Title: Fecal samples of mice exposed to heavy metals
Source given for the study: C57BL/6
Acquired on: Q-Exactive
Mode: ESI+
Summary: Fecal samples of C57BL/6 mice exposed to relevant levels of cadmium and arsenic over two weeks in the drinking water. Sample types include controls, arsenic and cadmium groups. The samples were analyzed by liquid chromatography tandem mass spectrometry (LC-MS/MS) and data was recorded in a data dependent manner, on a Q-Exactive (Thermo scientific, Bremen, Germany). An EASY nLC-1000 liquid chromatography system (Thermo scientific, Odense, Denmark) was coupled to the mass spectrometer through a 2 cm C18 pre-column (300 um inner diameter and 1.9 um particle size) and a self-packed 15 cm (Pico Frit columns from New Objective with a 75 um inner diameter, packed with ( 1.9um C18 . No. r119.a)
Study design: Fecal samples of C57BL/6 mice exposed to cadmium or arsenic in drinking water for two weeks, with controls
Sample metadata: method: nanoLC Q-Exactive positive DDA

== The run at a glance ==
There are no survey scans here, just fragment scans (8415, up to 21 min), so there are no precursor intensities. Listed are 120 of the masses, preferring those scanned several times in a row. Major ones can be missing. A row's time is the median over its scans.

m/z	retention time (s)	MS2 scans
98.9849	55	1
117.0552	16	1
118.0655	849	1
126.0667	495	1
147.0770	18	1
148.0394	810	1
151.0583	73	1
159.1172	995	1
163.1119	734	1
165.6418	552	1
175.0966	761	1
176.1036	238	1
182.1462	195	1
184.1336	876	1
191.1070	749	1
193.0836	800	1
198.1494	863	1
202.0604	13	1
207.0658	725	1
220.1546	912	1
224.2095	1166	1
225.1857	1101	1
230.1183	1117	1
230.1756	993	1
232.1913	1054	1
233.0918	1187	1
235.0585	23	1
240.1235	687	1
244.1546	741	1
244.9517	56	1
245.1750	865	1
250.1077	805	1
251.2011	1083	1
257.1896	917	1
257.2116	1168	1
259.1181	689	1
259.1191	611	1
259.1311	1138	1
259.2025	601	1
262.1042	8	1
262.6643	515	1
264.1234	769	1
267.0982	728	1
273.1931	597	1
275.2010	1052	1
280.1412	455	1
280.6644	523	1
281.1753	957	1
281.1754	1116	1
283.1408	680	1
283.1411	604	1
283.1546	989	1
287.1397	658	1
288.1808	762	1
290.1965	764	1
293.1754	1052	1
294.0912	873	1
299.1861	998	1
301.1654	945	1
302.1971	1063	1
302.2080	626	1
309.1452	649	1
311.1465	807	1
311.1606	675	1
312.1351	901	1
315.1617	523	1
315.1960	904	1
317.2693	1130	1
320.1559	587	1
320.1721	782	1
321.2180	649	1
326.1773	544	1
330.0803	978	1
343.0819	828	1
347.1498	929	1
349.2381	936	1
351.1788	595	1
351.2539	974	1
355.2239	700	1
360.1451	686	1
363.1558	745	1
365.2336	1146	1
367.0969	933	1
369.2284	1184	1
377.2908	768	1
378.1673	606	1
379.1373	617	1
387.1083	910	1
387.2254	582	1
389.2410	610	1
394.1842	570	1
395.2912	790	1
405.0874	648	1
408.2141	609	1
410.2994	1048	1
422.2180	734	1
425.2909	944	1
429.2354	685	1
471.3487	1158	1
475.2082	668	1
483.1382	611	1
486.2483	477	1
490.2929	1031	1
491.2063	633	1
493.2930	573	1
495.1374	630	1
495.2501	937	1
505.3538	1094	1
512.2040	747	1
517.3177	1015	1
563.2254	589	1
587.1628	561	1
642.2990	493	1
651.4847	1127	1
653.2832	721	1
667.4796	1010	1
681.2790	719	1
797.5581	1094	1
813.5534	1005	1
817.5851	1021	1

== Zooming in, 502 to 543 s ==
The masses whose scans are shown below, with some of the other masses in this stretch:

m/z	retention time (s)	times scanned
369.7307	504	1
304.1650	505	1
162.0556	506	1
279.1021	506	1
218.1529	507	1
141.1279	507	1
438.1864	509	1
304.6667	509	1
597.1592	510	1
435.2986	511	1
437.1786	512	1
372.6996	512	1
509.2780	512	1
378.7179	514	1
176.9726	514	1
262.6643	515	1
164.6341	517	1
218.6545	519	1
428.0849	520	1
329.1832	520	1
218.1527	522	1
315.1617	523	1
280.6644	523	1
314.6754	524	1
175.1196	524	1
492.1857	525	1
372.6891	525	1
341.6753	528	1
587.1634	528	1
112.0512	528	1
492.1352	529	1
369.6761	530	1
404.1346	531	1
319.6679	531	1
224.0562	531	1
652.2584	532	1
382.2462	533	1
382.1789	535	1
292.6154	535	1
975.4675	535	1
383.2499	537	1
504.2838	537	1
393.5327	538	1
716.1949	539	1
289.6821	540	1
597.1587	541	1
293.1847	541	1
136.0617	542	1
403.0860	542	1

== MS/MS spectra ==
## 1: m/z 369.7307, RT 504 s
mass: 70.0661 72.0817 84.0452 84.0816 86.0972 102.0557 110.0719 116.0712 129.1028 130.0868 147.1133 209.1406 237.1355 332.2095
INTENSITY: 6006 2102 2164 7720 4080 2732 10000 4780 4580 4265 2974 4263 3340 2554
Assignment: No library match. Formula: undetermined. By mass alone: 129.1028 C6H13N2O+, 116.0712 C5H10NO2+, 110.0719 C5H8N3+, 84.0816 C5H10N+, 70.0661 C4H8N+. Possible markers: 110.0719 (histidine immonium), 84.0816 (lysine or pipecolate immonium), 70.0661 (proline immonium).

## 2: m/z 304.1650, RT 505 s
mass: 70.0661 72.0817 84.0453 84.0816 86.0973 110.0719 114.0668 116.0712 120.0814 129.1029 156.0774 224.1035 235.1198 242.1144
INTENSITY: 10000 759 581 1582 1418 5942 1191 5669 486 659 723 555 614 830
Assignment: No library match. Formula: undetermined. By mass alone: 116.0712 C5H10NO2+, 110.0719 C5H8N3+, 86.0973 C5H12N+, 84.0816 C5H10N+, 70.0661 C4H8N+. Possible markers: 110.0719 (histidine immonium), 84.0816 (lysine or pipecolate immonium), 70.0661 (proline immonium).

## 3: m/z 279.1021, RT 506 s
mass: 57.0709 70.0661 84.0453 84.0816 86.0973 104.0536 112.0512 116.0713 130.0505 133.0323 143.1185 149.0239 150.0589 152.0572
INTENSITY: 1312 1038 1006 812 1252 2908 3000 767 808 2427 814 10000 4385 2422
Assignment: [M+H]+ of C10H18N2O5S; probably gamma-Glutamylmethionine, CSCCC(NC(=O)CCC(N)C(=O)O)C(=O)O or a near isomer.
Possible structures for C10H18N2O5S [M+H]+ (probability):
30% gamma-Glutamylmethionine, CSCCC(NC(=O)CCC(N)C(=O)O)C(=O)O
70% something else

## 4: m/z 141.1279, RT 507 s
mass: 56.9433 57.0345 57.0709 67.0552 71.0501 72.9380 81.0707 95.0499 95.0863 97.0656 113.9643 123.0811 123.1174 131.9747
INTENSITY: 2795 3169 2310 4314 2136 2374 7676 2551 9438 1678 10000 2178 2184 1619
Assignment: Likely formula C9H16O ([M+H]+, ion C9H17O+).

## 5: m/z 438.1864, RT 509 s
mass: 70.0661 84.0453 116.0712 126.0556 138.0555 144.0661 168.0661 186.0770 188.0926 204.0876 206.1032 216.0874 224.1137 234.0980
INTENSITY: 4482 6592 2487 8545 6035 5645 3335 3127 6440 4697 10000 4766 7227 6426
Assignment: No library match. Formula: undetermined. By mass alone: 144.0661 C6H10NO3+, 138.0555 C7H8NO2+, 126.0556 C6H8NO2+, 84.0453 C4H6NO+, 70.0661 C4H8N+. Possible markers: 84.0453 (glutamate or glutamine fragment), 70.0661 (proline immonium).

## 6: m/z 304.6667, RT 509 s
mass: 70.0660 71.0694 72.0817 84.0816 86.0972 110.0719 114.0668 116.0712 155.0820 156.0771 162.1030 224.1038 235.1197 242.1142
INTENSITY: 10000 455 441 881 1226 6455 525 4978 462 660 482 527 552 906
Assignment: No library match. Formula: undetermined. By mass alone: 86.0972 C5H12N+, 84.0816 C5H10N+, 70.0660 C4H8N+. Possible markers: 70.0660 (proline immonium).

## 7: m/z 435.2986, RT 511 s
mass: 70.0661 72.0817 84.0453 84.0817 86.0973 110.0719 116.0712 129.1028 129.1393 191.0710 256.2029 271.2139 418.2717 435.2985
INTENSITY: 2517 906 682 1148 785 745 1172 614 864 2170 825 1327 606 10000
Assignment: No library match. Candidate ion formulas, none certain: C23H39N4O4+, score 0.79. If right, neutral C23H38N4O4, [M+H]+. By mass alone: 129.1393 C7H17N2+, 116.0712 C5H10NO2+, 84.0817 C5H10N+, 72.0817 C4H10N+, 70.0661 C4H8N+. Possible markers: 84.0817 (lysine or pipecolate immonium), 70.0661 (proline immonium).

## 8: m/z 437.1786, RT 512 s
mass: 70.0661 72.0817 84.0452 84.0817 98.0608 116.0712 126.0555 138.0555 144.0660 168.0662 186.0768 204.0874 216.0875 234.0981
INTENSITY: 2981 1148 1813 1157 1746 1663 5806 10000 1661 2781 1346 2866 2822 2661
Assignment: Fragment formulas: 216.0875 C9H14NO5+, 204.0874 C8H14NO5+, 168.0662 C8H10NO3+, 138.0555 C7H8NO2+, 126.0555 C6H8NO2+, 70.0661 C4H8N+. [M+H]+ of C17H28N2O11; a weak lead is (NAG)(anMUR)-None, CC(=O)NC1C(OC2C3COC(O3)C(N)C2OC(C)C(=O)O)OC(CO)C(O)C1O or something close to it.
Possible structures for C17H28N2O11 [M+H]+ (probability):
13% (NAG)(anMUR)-None, CC(=O)NC1C(OC2C3COC(O3)C(N)C2OC(C)C(=O)O)OC(CO)C(O)C1O
87% something else

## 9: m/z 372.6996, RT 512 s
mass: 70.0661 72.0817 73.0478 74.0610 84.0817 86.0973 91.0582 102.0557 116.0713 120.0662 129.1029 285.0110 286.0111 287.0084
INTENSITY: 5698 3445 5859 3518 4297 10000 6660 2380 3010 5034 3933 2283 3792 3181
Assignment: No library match. Formula: undetermined. By mass alone: 129.1029 C6H13N2O+, 120.0662 C4H10NO3+, 86.0973 C5H12N+, 84.0817 C5H10N+, 70.0661 C4H8N+. Possible markers: 86.0973 (leucine or isoleucine immonium), 84.0817 (lysine or pipecolate immonium), 70.0661 (proline immonium).

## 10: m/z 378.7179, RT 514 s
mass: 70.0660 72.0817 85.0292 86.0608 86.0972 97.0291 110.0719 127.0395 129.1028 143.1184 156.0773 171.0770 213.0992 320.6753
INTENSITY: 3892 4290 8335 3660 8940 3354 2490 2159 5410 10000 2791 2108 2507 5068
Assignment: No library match. Formula: undetermined. By mass alone: 129.1028 C6H13N2O+, 86.0972 C5H12N+, 85.0292 C4H5O2+, 72.0817 C4H10N+, 70.0660 C4H8N+. Possible markers: 86.0972 (leucine or isoleucine immonium), 70.0660 (proline immonium).

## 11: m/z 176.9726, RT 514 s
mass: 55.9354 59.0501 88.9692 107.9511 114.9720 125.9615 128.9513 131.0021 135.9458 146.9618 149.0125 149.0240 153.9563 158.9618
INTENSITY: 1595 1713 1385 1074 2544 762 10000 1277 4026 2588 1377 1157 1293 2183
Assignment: Reads as inorganic or metal-containing ion.

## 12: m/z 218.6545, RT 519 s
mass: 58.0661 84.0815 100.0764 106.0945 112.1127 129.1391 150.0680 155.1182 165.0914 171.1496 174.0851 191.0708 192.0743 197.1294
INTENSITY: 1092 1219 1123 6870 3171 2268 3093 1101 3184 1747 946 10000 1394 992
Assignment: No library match. Formula: undetermined.

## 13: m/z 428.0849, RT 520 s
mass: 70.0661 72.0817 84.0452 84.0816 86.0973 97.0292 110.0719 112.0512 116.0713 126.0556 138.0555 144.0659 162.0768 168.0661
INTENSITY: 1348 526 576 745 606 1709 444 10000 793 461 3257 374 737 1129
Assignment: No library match. Candidate ion formulas, none certain: C18H14N5O8+, score 0.15. By mass alone: 138.0555 C7H8NO2+, 116.0713 C5H10NO2+, 112.0512 C4H6N3O+, 97.0292 C5H5O2+, 70.0661 C4H8N+.

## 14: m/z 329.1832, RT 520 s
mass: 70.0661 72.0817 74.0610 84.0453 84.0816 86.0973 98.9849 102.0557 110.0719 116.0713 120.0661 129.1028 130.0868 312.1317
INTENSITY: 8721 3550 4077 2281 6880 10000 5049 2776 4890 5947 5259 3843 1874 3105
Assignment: Peaks explained: 116.0713 C5H10NO2+, 86.0973 C5H12N+, 84.0816 C5H10N+, 70.0661 C4H8N+. Ion formula probably C14H25N4O5+.

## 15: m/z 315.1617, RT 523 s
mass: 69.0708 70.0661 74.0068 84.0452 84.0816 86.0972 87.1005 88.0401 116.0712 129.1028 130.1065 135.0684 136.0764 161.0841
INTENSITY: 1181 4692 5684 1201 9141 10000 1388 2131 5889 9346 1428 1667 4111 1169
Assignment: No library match. Formula: undetermined. By mass alone: 88.0401 C3H6NO2+, 86.0972 C5H12N+, 84.0816 C5H10N+, 84.0452 C4H6NO+, 70.0661 C4H8N+. Possible markers: 86.0972 (leucine or isoleucine immonium), 84.0816 (lysine or pipecolate immonium), 70.0661 (proline immonium).

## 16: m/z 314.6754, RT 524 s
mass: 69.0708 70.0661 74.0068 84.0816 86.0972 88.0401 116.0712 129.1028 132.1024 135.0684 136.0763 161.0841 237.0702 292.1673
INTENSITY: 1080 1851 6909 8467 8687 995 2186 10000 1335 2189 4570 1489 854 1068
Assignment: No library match. Formula: undetermined. By mass alone: 88.0401 C3H6NO2+, 86.0972 C5H12N+, 84.0816 C5H10N+, 70.0661 C4H8N+, 69.0708 C5H9+. Possible markers: 86.0972 (leucine or isoleucine immonium), 84.0816 (lysine or pipecolate immonium), 70.0661 (proline immonium).

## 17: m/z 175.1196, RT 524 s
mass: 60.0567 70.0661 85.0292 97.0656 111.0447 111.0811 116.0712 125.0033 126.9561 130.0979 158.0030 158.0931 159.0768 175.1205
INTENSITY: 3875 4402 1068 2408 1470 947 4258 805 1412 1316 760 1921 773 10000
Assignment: Tentatively Arginine, NC(N)=NCCCC(N)C(=O)O (C6H14N4O2, [M+H]+).
Possible structures for C6H14N4O2 [M+H]+ (probability):
58% Arginine, NC(N)=NCCCC(N)C(=O)O
42% something else

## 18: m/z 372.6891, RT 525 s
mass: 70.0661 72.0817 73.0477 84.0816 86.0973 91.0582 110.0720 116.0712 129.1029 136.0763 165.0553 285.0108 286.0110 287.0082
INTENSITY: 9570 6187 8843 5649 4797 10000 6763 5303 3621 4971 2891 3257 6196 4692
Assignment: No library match. Formula: undetermined. By mass alone: 116.0712 C5H10NO2+, 110.0720 C5H8N3+, 84.0816 C5H10N+, 72.0817 C4H10N+, 70.0661 C4H8N+. Possible markers: 110.0720 (histidine immonium), 84.0816 (lysine or pipecolate immonium), 70.0661 (proline immonium).

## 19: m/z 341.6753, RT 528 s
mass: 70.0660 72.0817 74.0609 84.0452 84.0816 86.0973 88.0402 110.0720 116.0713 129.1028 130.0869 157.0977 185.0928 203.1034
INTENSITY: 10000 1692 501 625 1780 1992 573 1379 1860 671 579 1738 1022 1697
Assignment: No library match. Formula: undetermined. By mass alone: 116.0713 C5H10NO2+, 86.0973 C5H12N+, 84.0816 C5H10N+, 72.0817 C4H10N+, 70.0660 C4H8N+. Possible markers: 86.0973 (leucine or isoleucine immonium), 84.0816 (lysine or pipecolate immonium), 70.0660 (proline immonium).

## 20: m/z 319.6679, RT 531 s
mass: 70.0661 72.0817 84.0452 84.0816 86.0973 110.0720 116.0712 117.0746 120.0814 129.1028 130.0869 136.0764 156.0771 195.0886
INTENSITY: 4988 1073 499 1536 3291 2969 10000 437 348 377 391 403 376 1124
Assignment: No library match. Formula: undetermined. By mass alone: 116.0712 C5H10NO2+, 110.0720 C5H8N3+, 86.0973 C5H12N+, 84.0816 C5H10N+, 70.0661 C4H8N+. Possible markers: 110.0720 (histidine immonium), 86.0973 (leucine or isoleucine immonium), 84.0816 (lysine or pipecolate immonium).

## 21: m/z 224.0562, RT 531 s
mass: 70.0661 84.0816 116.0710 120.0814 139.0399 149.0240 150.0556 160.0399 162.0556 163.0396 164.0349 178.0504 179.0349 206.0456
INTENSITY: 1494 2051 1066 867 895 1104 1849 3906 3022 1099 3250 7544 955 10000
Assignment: Likely formula C10H9NO5 ([M+H]+, ion C10H10NO5+).

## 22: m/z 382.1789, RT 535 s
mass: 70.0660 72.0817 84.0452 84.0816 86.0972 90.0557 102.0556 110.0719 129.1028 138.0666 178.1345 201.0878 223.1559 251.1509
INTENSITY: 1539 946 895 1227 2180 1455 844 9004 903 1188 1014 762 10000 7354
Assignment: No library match. Formula: undetermined. By mass alone: 110.0719 C5H8N3+, 90.0557 C3H8NO2+, 86.0972 C5H12N+, 84.0816 C5H10N+, 70.0660 C4H8N+. Possible markers: 110.0719 (histidine immonium), 86.0972 (leucine or isoleucine immonium), 70.0660 (proline immonium).

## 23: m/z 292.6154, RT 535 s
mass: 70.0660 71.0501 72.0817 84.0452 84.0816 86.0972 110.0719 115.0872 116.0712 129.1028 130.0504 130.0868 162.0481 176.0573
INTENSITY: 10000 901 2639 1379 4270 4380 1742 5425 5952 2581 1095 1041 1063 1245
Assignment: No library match. Formula: undetermined. By mass alone: 86.0972 C5H12N+, 84.0816 C5H10N+, 84.0452 C4H6NO+, 72.0817 C4H10N+, 70.0660 C4H8N+. Possible markers: 86.0972 (leucine or isoleucine immonium), 84.0816 (lysine or pipecolate immonium), 70.0660 (proline immonium).

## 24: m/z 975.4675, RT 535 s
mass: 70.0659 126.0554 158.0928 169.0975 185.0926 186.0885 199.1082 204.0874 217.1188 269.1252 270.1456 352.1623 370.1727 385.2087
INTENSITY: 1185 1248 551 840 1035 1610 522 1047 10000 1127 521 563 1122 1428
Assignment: Ion formula probably C40H67N10O18+. Another ion of the same compound would help confirm this.

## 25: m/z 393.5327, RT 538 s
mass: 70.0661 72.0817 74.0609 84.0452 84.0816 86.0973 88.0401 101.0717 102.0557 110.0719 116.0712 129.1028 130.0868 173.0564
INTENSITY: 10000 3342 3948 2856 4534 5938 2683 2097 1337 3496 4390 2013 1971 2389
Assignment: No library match. Formula: undetermined. By mass alone: 116.0712 C5H10NO2+, 86.0973 C5H12N+, 84.0816 C5H10N+, 74.0609 C3H8NO+, 70.0661 C4H8N+. Possible markers: 86.0973 (leucine or isoleucine immonium), 84.0816 (lysine or pipecolate immonium), 70.0661 (proline immonium).

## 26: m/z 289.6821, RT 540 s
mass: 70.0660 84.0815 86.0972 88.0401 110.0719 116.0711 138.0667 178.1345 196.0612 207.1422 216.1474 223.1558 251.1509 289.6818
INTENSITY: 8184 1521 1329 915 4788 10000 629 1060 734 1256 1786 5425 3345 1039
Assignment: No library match. Formula: undetermined. By mass alone: 88.0401 C3H6NO2+, 86.0972 C5H12N+, 84.0815 C5H10N+, 70.0660 C4H8N+. Possible markers: 84.0815 (lysine or pipecolate immonium), 70.0660 (proline immonium).

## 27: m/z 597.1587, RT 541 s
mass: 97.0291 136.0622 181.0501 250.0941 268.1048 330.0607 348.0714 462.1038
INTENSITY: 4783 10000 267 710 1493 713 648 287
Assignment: [M+H]+ of C20H25N10O10P; a weak lead is Nc1ncnc2c1ncn2C1OC(COP(=O)(O)OC2C(CO)OC(n3cnc4c(N)ncnc43)C2O)C(O)C1O or something close to it.
Possible structures for C20H25N10O10P [M+H]+ (probability):
32% Nc1ncnc2c1ncn2C1OC(COP(=O)(O)OC2C(CO)OC(n3cnc4c(N)ncnc43)C2O)C(O)C1O
10% Nc1ncnc2c1ncn2C1OC(COP(=O)(O)OC2C(O)C(CO)OC2n2cnc3c(N)ncnc32)C(O)C1O
4% Nc1ncnc2c1ncn2C1OC(COP(=O)(O)OCC2OC(n3cnc4c(N)ncnc43)C(O)C2O)C(O)C1O
4% COC1OC(n2cnc3c(N)ncnc32)C(O)C1OP(=O)(O)OCC1OC(n2cnc3c(N)ncnc32)C(O)C1O
50% something else

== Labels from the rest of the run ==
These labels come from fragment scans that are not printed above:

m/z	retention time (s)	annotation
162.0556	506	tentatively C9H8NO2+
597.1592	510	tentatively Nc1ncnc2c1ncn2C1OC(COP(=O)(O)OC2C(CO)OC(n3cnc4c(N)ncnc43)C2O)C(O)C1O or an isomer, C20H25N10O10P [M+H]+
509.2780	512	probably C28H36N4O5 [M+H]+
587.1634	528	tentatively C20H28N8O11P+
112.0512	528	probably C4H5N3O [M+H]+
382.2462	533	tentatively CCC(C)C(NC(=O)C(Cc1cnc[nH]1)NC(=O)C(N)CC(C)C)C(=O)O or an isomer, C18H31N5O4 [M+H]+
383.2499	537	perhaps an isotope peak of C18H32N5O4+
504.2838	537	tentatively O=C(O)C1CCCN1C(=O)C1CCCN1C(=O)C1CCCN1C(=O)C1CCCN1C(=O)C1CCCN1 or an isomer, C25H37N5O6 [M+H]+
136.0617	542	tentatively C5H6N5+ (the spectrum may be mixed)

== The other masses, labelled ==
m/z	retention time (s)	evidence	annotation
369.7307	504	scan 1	unknown
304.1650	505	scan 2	unknown
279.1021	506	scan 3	likely gamma-Glutamylmethionine or an isomer, C10H18N2O5S [M+H]+
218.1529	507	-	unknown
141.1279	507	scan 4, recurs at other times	probably C9H16O [M+H]+ (perhaps background, or a peak's tail)
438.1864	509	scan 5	unknown
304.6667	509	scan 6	unknown
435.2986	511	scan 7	unknown
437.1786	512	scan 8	tentatively (NAG)(anMUR)-None or an isomer, C17H28N2O11 [M+H]+
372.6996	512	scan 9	unknown
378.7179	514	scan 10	unknown
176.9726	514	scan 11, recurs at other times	probably an inorganic or metal-containing ion (perhaps background, or a peak's tail)
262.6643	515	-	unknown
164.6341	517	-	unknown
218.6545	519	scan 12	unknown
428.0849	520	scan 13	unknown
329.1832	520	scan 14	tentatively C14H25N4O5+
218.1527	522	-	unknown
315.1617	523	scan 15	unknown
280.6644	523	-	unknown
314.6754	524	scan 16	unknown
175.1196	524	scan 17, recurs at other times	tentatively Arginine, C6H14N4O2 [M+H]+ (perhaps background, or a peak's tail)
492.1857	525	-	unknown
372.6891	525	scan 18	unknown
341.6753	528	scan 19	unknown
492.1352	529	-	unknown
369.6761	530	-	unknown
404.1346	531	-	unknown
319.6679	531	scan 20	unknown
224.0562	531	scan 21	probably C10H9NO5 [M+H]+
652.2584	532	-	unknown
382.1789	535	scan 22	unknown
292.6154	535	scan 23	unknown
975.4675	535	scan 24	tentatively C40H67N10O18+
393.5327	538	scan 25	unknown
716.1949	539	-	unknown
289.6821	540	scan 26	unknown
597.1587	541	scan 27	tentatively Nc1ncnc2c1ncn2C1OC(COP(=O)(O)OC2C(CO)OC(n3cnc4c(N)ncnc43)C2O)C(O)C1O or an isomer, C20H25N10O10P [M+H]+
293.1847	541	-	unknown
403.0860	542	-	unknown